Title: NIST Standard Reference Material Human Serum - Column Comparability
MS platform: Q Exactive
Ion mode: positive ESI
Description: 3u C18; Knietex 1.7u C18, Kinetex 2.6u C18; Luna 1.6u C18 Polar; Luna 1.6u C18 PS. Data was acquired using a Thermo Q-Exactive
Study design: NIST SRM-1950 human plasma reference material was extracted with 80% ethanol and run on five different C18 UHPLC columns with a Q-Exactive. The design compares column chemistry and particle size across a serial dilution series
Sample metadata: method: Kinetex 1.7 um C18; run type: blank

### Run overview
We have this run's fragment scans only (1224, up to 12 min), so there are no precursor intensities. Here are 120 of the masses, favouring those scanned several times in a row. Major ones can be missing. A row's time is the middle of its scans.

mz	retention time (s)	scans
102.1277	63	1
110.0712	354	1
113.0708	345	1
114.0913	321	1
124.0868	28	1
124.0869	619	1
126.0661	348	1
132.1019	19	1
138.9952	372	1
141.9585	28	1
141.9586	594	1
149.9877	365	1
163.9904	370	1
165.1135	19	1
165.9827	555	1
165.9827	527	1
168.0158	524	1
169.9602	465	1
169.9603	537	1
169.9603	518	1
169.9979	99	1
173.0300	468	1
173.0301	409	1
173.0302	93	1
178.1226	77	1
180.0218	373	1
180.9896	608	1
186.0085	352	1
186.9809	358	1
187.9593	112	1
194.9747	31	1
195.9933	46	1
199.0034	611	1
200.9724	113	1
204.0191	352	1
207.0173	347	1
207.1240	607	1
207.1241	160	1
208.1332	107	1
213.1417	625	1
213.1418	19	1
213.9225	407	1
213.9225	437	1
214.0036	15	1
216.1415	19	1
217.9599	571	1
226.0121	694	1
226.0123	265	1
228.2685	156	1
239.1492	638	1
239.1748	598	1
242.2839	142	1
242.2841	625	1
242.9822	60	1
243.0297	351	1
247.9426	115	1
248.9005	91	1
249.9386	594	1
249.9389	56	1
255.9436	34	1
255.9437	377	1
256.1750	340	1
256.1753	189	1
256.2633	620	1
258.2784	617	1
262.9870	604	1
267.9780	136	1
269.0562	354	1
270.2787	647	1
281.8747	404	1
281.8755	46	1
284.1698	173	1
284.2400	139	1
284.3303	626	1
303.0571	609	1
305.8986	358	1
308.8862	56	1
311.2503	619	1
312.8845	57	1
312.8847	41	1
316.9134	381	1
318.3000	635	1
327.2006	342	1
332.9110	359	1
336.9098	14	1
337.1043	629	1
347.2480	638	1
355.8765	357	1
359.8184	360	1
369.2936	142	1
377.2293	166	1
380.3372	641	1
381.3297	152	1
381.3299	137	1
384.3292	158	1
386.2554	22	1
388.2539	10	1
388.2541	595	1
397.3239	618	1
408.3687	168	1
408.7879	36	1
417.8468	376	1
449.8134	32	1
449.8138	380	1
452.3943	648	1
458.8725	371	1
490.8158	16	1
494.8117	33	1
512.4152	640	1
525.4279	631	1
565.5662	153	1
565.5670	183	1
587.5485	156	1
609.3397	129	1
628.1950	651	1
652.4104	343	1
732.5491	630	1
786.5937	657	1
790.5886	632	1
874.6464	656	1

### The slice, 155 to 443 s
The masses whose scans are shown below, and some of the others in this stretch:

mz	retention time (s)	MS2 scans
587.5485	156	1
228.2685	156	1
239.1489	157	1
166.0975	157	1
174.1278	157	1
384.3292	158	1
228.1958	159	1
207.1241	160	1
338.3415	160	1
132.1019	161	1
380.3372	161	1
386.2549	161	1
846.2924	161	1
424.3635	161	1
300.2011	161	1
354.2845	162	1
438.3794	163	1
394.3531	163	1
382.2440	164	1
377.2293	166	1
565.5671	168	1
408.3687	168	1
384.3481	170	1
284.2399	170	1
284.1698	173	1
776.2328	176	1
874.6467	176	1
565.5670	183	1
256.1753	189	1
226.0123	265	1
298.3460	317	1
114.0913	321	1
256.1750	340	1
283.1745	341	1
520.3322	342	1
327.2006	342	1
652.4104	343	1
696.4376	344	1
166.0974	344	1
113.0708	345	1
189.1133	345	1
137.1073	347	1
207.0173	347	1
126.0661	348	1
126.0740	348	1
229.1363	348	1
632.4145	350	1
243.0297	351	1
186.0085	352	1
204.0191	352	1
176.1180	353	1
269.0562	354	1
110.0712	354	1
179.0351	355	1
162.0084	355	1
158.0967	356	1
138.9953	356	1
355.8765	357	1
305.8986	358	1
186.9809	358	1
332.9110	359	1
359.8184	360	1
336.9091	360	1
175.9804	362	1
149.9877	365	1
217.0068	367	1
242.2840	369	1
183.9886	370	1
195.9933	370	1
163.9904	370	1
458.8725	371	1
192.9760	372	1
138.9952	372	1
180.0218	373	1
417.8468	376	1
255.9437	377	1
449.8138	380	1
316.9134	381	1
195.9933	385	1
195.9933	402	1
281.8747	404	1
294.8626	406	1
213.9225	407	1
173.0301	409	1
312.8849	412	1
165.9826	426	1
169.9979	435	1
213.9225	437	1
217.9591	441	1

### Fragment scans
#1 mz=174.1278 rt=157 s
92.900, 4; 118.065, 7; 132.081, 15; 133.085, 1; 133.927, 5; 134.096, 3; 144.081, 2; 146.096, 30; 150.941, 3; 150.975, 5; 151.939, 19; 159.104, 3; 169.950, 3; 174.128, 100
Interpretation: Likely 2,2,4-Trimethyl-1,2-dihydroquinoline, CC1=CC(C)(C)Nc2ccccc21 (C12H15N, [M+H]+). This scan alone may not settle the call. Confidence 0.76.
Candidates for C12H15N [M+H]+, with the chance of each: 2,2,4-Trimethyl-1,2-dihydroquinoline, CC1=CC(C)(C)Nc2ccccc21: 76%; not listed: 24%
Assigned peaks: 174.128 C12H16N+ precursor; 159.104 C11H13N+•; 146.096 C10H12N+ (C2H4 lost); 144.081 C10H10N+ (C2H6 lost); 134.096 C9H12N+ (C3H4 lost); 132.081 C9H10N+ (C3H6 lost); 118.065 C8H8N+ (C4H8 lost)

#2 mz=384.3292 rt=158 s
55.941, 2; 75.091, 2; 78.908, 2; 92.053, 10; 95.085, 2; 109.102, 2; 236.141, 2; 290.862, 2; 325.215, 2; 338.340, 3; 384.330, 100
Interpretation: Formula candidates: C23H46NOS+, score 0.12.

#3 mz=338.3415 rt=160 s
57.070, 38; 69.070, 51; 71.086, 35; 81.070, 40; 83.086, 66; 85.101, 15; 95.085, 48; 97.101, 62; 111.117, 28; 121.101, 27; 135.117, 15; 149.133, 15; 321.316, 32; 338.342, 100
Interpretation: The ion is C22H44NO+. Confidence 1.00. Class: Fatty Acyls.
Assigned peaks: 338.342 C22H44NO+ precursor; 321.316 C22H41O+ (NH3 lost); 149.133 C11H17+; 135.117 C10H15+; 121.101 C9H13+; 111.117 C8H15+; 97.101 C7H13+; 95.085 C7H11+; 85.101 C6H13+; 83.086 C6H11+; 81.070 C6H9+; 71.086 C5H11+; 69.070 C5H9+; 57.070 C4H9+

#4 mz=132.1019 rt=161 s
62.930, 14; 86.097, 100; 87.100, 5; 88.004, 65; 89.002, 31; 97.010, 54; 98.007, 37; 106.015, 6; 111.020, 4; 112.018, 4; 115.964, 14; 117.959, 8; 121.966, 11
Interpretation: Tentative composition C6H14NO2+. Another ion of the same compound would help confirm this. Much of the strong signal is not assigned to this ion.

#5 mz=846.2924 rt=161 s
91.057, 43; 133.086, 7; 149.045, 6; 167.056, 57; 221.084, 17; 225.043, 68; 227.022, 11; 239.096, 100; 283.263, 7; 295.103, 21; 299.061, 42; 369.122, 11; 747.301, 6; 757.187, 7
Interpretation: Reads as siloxane background ion. Confidence 0.95.

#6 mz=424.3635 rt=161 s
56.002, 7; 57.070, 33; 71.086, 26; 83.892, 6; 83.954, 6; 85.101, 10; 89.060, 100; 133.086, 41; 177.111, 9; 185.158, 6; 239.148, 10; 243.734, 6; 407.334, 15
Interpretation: [M+NH4]+ of C22H46O6: Laureth-5, CCCCCCCCCCCCOCCOCCOCCOCCOCCO, or an isomer much like it. Confidence 0.92. Class: Organooxygen compounds.
Candidates for C22H46O6 [M+NH4]+, with the chance of each: Laureth-5, CCCCCCCCCCCCOCCOCCOCCOCCOCCO: 48%; CCCCCC(C)CCCCCOCCOCCOCCOCCOCCO: 7%; CCCCCCCCC(C)CCOCCOCCOCCOCCOCCO: 6%; CCCCCCC(C)CCCCOCCOCCOCCOCCOCCO: 3%; not listed: 36%
Assigned peaks: 239.148 C10H23O6+ (C12H27N lost); 85.101 C6H13+; 71.086 C5H11+; 57.070 C4H9+

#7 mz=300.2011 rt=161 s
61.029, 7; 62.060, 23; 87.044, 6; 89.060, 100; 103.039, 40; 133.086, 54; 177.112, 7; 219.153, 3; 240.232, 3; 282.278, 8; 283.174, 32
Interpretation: The ion is C12H30NO7+. Confidence 1.00.
Assigned peaks: 283.174 C12H27O7+ (NH3 lost); 133.086 C6H13O3+; 103.039 C4H7O3+; 89.060 C4H9O2+; 87.044 C4H7O2+; 61.029 C2H5O2+

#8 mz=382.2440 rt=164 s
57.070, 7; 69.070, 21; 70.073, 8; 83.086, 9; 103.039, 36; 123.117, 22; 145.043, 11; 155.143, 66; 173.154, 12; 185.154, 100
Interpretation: Likely formula C17H32O8 ([M+NH4]+, ion C17H36NO8+). Confidence 0.93.
Assigned peaks: 185.154 C11H21O2+ (C6H15NO6 lost); 173.154 C10H21O2+; 155.143 C10H19O+; 123.117 C9H15+; 103.039 C4H7O3+; 83.086 C6H11+; 69.070 C5H9+; 57.070 C4H9+

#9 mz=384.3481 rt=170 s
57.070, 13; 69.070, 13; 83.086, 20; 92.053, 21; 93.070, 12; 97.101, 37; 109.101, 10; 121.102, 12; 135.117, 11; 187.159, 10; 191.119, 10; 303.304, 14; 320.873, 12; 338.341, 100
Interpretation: Likely formula C23H45NO3 ([M+H]+, ion C23H46NO3+). Confidence 0.74.
Assigned peaks: 338.341 C22H44NO+ (CH2O2 lost); 303.304 C22H39+; 135.117 C10H15+; 121.102 C9H13+; 109.101 C8H13+; 97.101 C7H13+; 93.070 C7H9+; 83.086 C6H11+; 69.070 C5H9+; 57.070 C4H9+

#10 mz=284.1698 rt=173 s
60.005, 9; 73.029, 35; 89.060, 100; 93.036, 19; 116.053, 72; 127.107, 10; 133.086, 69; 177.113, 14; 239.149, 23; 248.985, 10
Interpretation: Likely formula C11H22O7 ([M+NH4]+, ion C11H26NO7+). Confidence 0.89. Class: Carboxylic acids and derivatives.
Candidates for C11H22O7 [M+NH4]+, with the chance of each: O=COCCOCCOCCOCCOCCO (in silico): 21%; not listed: 79%
Assigned peaks: 239.149 C10H23O6+ (CH3NO lost); 177.113 C8H17O4+ (C3H9NO3 lost); 133.086 C6H13O3+ (C5H13NO4 lost); 89.060 C4H9O2+ (C7H17NO5 lost); 73.029 C3H5O2+

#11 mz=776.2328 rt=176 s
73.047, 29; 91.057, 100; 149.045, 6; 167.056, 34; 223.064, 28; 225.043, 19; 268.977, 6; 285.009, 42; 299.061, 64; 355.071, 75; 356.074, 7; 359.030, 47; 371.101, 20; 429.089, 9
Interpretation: Reads as siloxane background ion. Confidence 0.95.

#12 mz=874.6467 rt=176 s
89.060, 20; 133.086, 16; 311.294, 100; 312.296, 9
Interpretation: Likely formula C44H88O15 ([M+NH4]+, ion C44H92NO15+). Confidence 0.89.
Candidates for C44H88O15 [M+NH4]+, with the chance of each: CCCCCCCCCCCCCCCCCC(=O)OCCOCCOCCOCCOCCOCCOCCOCCOCCOCCOCCOCCOCCO (in silico): 22%; not listed: 78%
Assigned peaks: 311.294 C20H39O2+; 133.086 C6H13O3+; 89.060 C4H9O2+

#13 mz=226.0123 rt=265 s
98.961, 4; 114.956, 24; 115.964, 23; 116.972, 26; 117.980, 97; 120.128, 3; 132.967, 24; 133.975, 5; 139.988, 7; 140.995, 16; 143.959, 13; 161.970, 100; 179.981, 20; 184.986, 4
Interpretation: Reads as inorganic or metal-containing ion. Confidence 0.80.

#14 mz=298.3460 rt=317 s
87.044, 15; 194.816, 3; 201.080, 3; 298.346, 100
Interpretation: Tentative composition C20H44N+.

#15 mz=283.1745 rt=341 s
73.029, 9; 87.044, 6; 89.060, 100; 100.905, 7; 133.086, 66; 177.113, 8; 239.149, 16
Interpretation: [M+H]+ of Hexaethylene glycol (C12H26O7); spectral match. C(COCCOCCOCCOCCO)OCCO.
Assigned peaks: 239.149 C10H23O6+ (C2H4O lost); 177.113 C8H17O4+ (C4H10O3 lost); 133.086 C6H13O3+ (C6H14O4 lost); 89.060 C4H9O2+ (C8H18O5 lost); 87.044 C4H7O2+

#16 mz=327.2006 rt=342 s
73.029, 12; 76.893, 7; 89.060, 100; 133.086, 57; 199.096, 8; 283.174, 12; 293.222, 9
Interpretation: [M+H]+ of C14H30O8: heptaethylene glycol, OCCOCCOCCOCCOCCOCCOCCO. Confidence 0.97. Class: Organooxygen compounds.
Candidates for C14H30O8 [M+H]+, with the chance of each: heptaethylene glycol, OCCOCCOCCOCCOCCOCCOCCO: 97%; not listed: 3%
Assigned peaks: 283.174 C12H27O7+ (C2H4O lost); 133.086 C6H13O3+ (C8H18O5 lost); 89.060 C4H9O2+; 73.029 C3H5O2+

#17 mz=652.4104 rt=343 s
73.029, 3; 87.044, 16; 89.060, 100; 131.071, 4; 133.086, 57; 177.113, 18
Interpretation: [M+NH4]+ of C28H58O15; probably HO-PEG14-OH, OCCOCCOCCOCCOCCOCCOCCOCCOCCOCCOCCOCCOCCOCCO or a near isomer. Confidence 0.82. Class: Organooxygen compounds.
Candidates for C28H58O15 [M+NH4]+, with the chance of each: HO-PEG14-OH, OCCOCCOCCOCCOCCOCCOCCOCCOCCOCCOCCOCCOCCOCCO: 43%; not listed: 57%
Assigned peaks: 177.113 C8H17O4+; 133.086 C6H13O3+; 89.060 C4H9O2+; 87.044 C4H7O2+

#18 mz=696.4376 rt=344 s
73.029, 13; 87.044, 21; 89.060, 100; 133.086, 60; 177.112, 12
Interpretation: Likely HO-PEG15-OH, OCCOCCOCCOCCOCCOCCOCCOCCOCCOCCOCCOCCOCCOCCOCCO (C30H62O16, [M+NH4]+). Confidence 0.88. Class: Organooxygen compounds.
Candidates for C30H62O16 [M+NH4]+, with the chance of each: HO-PEG15-OH, OCCOCCOCCOCCOCCOCCOCCOCCOCCOCCOCCOCCOCCOCCOCCO: 88%; not listed: 12%
Assigned peaks: 177.112 C8H17O4+; 133.086 C6H13O3+; 89.060 C4H9O2+; 87.044 C4H7O2+; 73.029 C3H5O2+

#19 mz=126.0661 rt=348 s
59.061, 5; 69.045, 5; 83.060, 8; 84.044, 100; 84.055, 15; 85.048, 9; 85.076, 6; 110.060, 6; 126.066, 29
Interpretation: Likely formula C5H7N3O ([M+H]+, ion C5H8N3O+). Confidence 0.90.
Candidates for C5H7N3O [M+H]+, with the chance of each: 2-amino-4-hydroxy-6-methylpyrimidine, Cc1cc(O)nc(N)n1: 48%; not listed: 52%
Assigned peaks: 126.066 C5H8N3O+ precursor; 84.055 C3H6N3+ (C2H2O lost); 84.044 C4H6NO+ (CH2N2 lost); 83.060 C4H7N2+ (HNCO lost); 69.045 C3H5N2+ (C2H3NO lost); 59.061 C2H7N2+ (C3HNO lost)

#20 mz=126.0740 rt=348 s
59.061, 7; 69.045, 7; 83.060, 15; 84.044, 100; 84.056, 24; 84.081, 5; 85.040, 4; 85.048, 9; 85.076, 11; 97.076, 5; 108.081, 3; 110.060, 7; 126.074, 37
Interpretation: Likely formula C6H8N2O ([M+H]+, ion C6H9N2O+). What was isolated is the M+1 isotope of that ion. Confidence 0.77.

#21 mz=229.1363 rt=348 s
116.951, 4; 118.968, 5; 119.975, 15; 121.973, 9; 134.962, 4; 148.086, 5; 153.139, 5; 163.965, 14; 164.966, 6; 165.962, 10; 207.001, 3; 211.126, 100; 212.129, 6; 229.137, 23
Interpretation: Formula candidates: C11H21N2OS+, score 0.19. Precursor loses H2O to 211.126.

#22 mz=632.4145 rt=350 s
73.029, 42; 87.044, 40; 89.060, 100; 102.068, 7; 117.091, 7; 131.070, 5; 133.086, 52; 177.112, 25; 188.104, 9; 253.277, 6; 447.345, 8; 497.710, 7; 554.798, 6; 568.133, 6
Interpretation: Formula candidates: C36H58NO8+, score 0.67. If C36H58NO8+: fragments: 447.345 C28H47O4+, 131.070 C6H11O3+, 117.091 C6H13O2+, 87.044 C4H7O2+, 73.029 C3H5O2+.

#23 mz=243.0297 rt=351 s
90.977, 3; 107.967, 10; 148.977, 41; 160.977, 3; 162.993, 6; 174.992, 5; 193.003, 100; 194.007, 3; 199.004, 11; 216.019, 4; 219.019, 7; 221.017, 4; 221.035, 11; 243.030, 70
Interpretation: Reads as metal adduct ion. Confidence 0.58.

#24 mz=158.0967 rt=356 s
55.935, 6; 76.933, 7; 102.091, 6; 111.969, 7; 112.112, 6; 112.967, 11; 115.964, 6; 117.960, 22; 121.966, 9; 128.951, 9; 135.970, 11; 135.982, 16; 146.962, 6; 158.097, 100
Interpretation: Unknown.

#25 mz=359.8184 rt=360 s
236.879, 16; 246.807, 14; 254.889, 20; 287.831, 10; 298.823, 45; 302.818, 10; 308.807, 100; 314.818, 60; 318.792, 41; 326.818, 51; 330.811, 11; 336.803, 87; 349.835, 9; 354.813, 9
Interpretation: Reads as inorganic or metal-containing ion. Confidence 0.80.

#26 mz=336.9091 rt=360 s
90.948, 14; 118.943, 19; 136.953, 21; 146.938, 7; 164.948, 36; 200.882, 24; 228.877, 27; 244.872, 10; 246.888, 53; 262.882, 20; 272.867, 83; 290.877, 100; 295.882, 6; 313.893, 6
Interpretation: Reads as inorganic or metal-containing ion. Confidence 0.80.

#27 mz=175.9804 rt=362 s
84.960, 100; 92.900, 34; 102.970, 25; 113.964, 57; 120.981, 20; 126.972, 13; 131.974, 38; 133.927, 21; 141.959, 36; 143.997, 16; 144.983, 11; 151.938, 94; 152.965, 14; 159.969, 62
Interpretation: Reads as inorganic or metal-containing ion. Confidence 0.80.

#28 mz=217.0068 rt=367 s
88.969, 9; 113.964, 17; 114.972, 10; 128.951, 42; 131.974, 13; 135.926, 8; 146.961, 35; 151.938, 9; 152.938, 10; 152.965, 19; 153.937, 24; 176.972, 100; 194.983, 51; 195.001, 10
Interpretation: Reads as inorganic or metal-containing ion. Confidence 0.80.

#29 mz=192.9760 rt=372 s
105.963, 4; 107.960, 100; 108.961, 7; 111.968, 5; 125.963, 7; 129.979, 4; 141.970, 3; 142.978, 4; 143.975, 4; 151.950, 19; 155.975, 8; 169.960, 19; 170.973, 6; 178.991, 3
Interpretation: Reads as inorganic or metal-containing ion. Confidence 0.80.

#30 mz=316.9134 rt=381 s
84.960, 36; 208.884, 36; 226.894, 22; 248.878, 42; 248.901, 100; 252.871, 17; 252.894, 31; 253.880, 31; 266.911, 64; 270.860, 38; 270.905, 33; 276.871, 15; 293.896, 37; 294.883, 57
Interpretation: Reads as inorganic or metal-containing ion. Confidence 0.80.

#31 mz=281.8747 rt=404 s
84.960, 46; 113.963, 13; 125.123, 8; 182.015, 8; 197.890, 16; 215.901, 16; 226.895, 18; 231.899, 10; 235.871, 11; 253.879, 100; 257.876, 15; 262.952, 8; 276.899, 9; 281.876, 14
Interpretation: Reads as inorganic or metal-containing ion. Confidence 0.65.

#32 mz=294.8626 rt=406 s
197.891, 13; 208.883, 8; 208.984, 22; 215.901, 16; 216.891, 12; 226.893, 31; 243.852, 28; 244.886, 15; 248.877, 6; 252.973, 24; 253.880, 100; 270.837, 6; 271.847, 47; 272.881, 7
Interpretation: Reads as inorganic or metal-containing ion. Confidence 0.80.

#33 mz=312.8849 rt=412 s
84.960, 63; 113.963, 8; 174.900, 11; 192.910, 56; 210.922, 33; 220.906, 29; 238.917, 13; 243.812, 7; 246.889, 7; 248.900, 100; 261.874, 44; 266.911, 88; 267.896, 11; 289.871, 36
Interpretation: Reads as inorganic or metal-containing ion. Confidence 0.80.

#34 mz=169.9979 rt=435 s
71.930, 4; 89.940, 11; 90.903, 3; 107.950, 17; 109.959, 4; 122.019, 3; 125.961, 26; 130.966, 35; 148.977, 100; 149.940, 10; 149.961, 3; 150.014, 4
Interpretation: Reads as inorganic or metal-containing ion. Confidence 0.80.

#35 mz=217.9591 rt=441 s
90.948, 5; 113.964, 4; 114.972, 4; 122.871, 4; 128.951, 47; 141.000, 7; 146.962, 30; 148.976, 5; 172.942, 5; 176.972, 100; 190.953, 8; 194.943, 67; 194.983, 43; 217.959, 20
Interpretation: Reads as inorganic or metal-containing ion. Confidence 0.80.

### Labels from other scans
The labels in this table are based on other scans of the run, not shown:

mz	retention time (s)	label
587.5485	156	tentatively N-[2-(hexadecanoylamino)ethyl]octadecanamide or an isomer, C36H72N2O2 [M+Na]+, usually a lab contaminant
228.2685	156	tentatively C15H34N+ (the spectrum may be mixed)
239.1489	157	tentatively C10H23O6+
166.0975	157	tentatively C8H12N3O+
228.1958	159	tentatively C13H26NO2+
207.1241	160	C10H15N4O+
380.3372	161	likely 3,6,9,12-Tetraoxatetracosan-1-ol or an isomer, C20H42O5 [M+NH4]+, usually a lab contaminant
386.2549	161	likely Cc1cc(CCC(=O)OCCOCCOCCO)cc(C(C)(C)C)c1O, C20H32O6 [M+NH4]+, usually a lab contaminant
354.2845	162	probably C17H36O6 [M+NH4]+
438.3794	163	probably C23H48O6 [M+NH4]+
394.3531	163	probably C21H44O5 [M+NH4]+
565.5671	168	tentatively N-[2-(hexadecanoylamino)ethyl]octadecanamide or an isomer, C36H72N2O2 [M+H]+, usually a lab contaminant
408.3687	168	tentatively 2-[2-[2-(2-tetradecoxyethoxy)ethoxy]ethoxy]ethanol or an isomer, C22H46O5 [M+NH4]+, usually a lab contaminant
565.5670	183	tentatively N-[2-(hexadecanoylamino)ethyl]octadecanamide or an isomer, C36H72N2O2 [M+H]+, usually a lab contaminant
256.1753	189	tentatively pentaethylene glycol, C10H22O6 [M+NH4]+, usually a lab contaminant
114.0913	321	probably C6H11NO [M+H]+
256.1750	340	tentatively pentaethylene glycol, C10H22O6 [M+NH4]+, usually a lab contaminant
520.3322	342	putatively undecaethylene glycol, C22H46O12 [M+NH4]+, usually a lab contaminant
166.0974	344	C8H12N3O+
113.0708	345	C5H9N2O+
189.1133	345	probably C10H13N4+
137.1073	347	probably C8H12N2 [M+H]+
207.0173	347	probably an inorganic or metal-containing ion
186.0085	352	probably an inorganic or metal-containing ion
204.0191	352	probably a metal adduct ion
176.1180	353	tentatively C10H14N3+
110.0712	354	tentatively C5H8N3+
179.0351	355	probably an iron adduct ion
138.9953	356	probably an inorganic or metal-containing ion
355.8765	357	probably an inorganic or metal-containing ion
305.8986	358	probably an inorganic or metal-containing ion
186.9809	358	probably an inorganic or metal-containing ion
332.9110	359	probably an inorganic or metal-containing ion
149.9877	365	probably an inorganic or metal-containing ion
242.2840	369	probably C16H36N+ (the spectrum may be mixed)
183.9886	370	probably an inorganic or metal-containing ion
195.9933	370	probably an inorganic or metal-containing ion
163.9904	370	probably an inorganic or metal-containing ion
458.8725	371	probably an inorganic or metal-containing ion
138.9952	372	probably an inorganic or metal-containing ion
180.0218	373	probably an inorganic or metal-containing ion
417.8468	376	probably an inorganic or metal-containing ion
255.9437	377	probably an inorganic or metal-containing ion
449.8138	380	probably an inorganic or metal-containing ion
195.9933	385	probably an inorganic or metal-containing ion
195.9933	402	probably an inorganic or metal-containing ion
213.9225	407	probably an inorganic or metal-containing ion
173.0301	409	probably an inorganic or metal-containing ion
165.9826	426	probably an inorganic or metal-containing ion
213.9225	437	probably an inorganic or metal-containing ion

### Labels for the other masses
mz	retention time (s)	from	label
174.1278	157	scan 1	likely 2,2,4-Trimethyl-1,2-dihydroquinoline, C12H15N [M+H]+, usually a lab contaminant
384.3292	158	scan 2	unlabelled
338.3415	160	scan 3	C22H44NO+
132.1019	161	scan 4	tentatively C6H14NO2+ (the spectrum may be mixed)
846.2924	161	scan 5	probably a siloxane background ion
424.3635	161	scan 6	Laureth-5 or an isomer, C22H46O6 [M+NH4]+, usually a lab contaminant
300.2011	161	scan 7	C12H30NO7+
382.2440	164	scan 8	probably C17H32O8 [M+NH4]+
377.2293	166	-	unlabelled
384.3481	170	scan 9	probably C23H45NO3 [M+H]+
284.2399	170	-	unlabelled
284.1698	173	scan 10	probably C11H22O7 [M+NH4]+
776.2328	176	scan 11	probably a siloxane background ion
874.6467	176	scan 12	probably C44H88O15 [M+NH4]+
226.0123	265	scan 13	probably an inorganic or metal-containing ion
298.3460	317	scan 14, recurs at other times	tentatively C20H44N+ (perhaps background, or a peak's tail)
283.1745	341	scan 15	putatively Hexaethylene glycol, C12H26O7 [M+H]+, usually a lab contaminant
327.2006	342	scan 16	heptaethylene glycol, C14H30O8 [M+H]+, usually a lab contaminant
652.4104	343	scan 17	likely HO-PEG14-OH or an isomer, C28H58O15 [M+NH4]+, usually a lab contaminant
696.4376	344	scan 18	likely HO-PEG15-OH, C30H62O16 [M+NH4]+, usually a lab contaminant
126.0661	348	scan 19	probably C5H7N3O [M+H]+
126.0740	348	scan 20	perhaps an isotope peak of C6H9N2O+
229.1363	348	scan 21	unlabelled
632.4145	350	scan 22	unlabelled
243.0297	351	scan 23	probably a metal adduct ion
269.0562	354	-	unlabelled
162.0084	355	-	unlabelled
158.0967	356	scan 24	unlabelled
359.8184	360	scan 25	probably an inorganic or metal-containing ion
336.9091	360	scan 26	probably an inorganic or metal-containing ion
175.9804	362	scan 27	probably an inorganic or metal-containing ion
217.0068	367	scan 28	probably an inorganic or metal-containing ion
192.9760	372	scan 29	probably an inorganic or metal-containing ion
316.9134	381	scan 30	probably an inorganic or metal-containing ion
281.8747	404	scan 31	probably an inorganic or metal-containing ion
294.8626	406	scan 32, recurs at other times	probably an inorganic or metal-containing ion (perhaps background, or a peak's tail)
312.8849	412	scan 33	probably an inorganic or metal-containing ion
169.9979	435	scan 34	probably an inorganic or metal-containing ion
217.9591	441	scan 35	probably an inorganic or metal-containing ion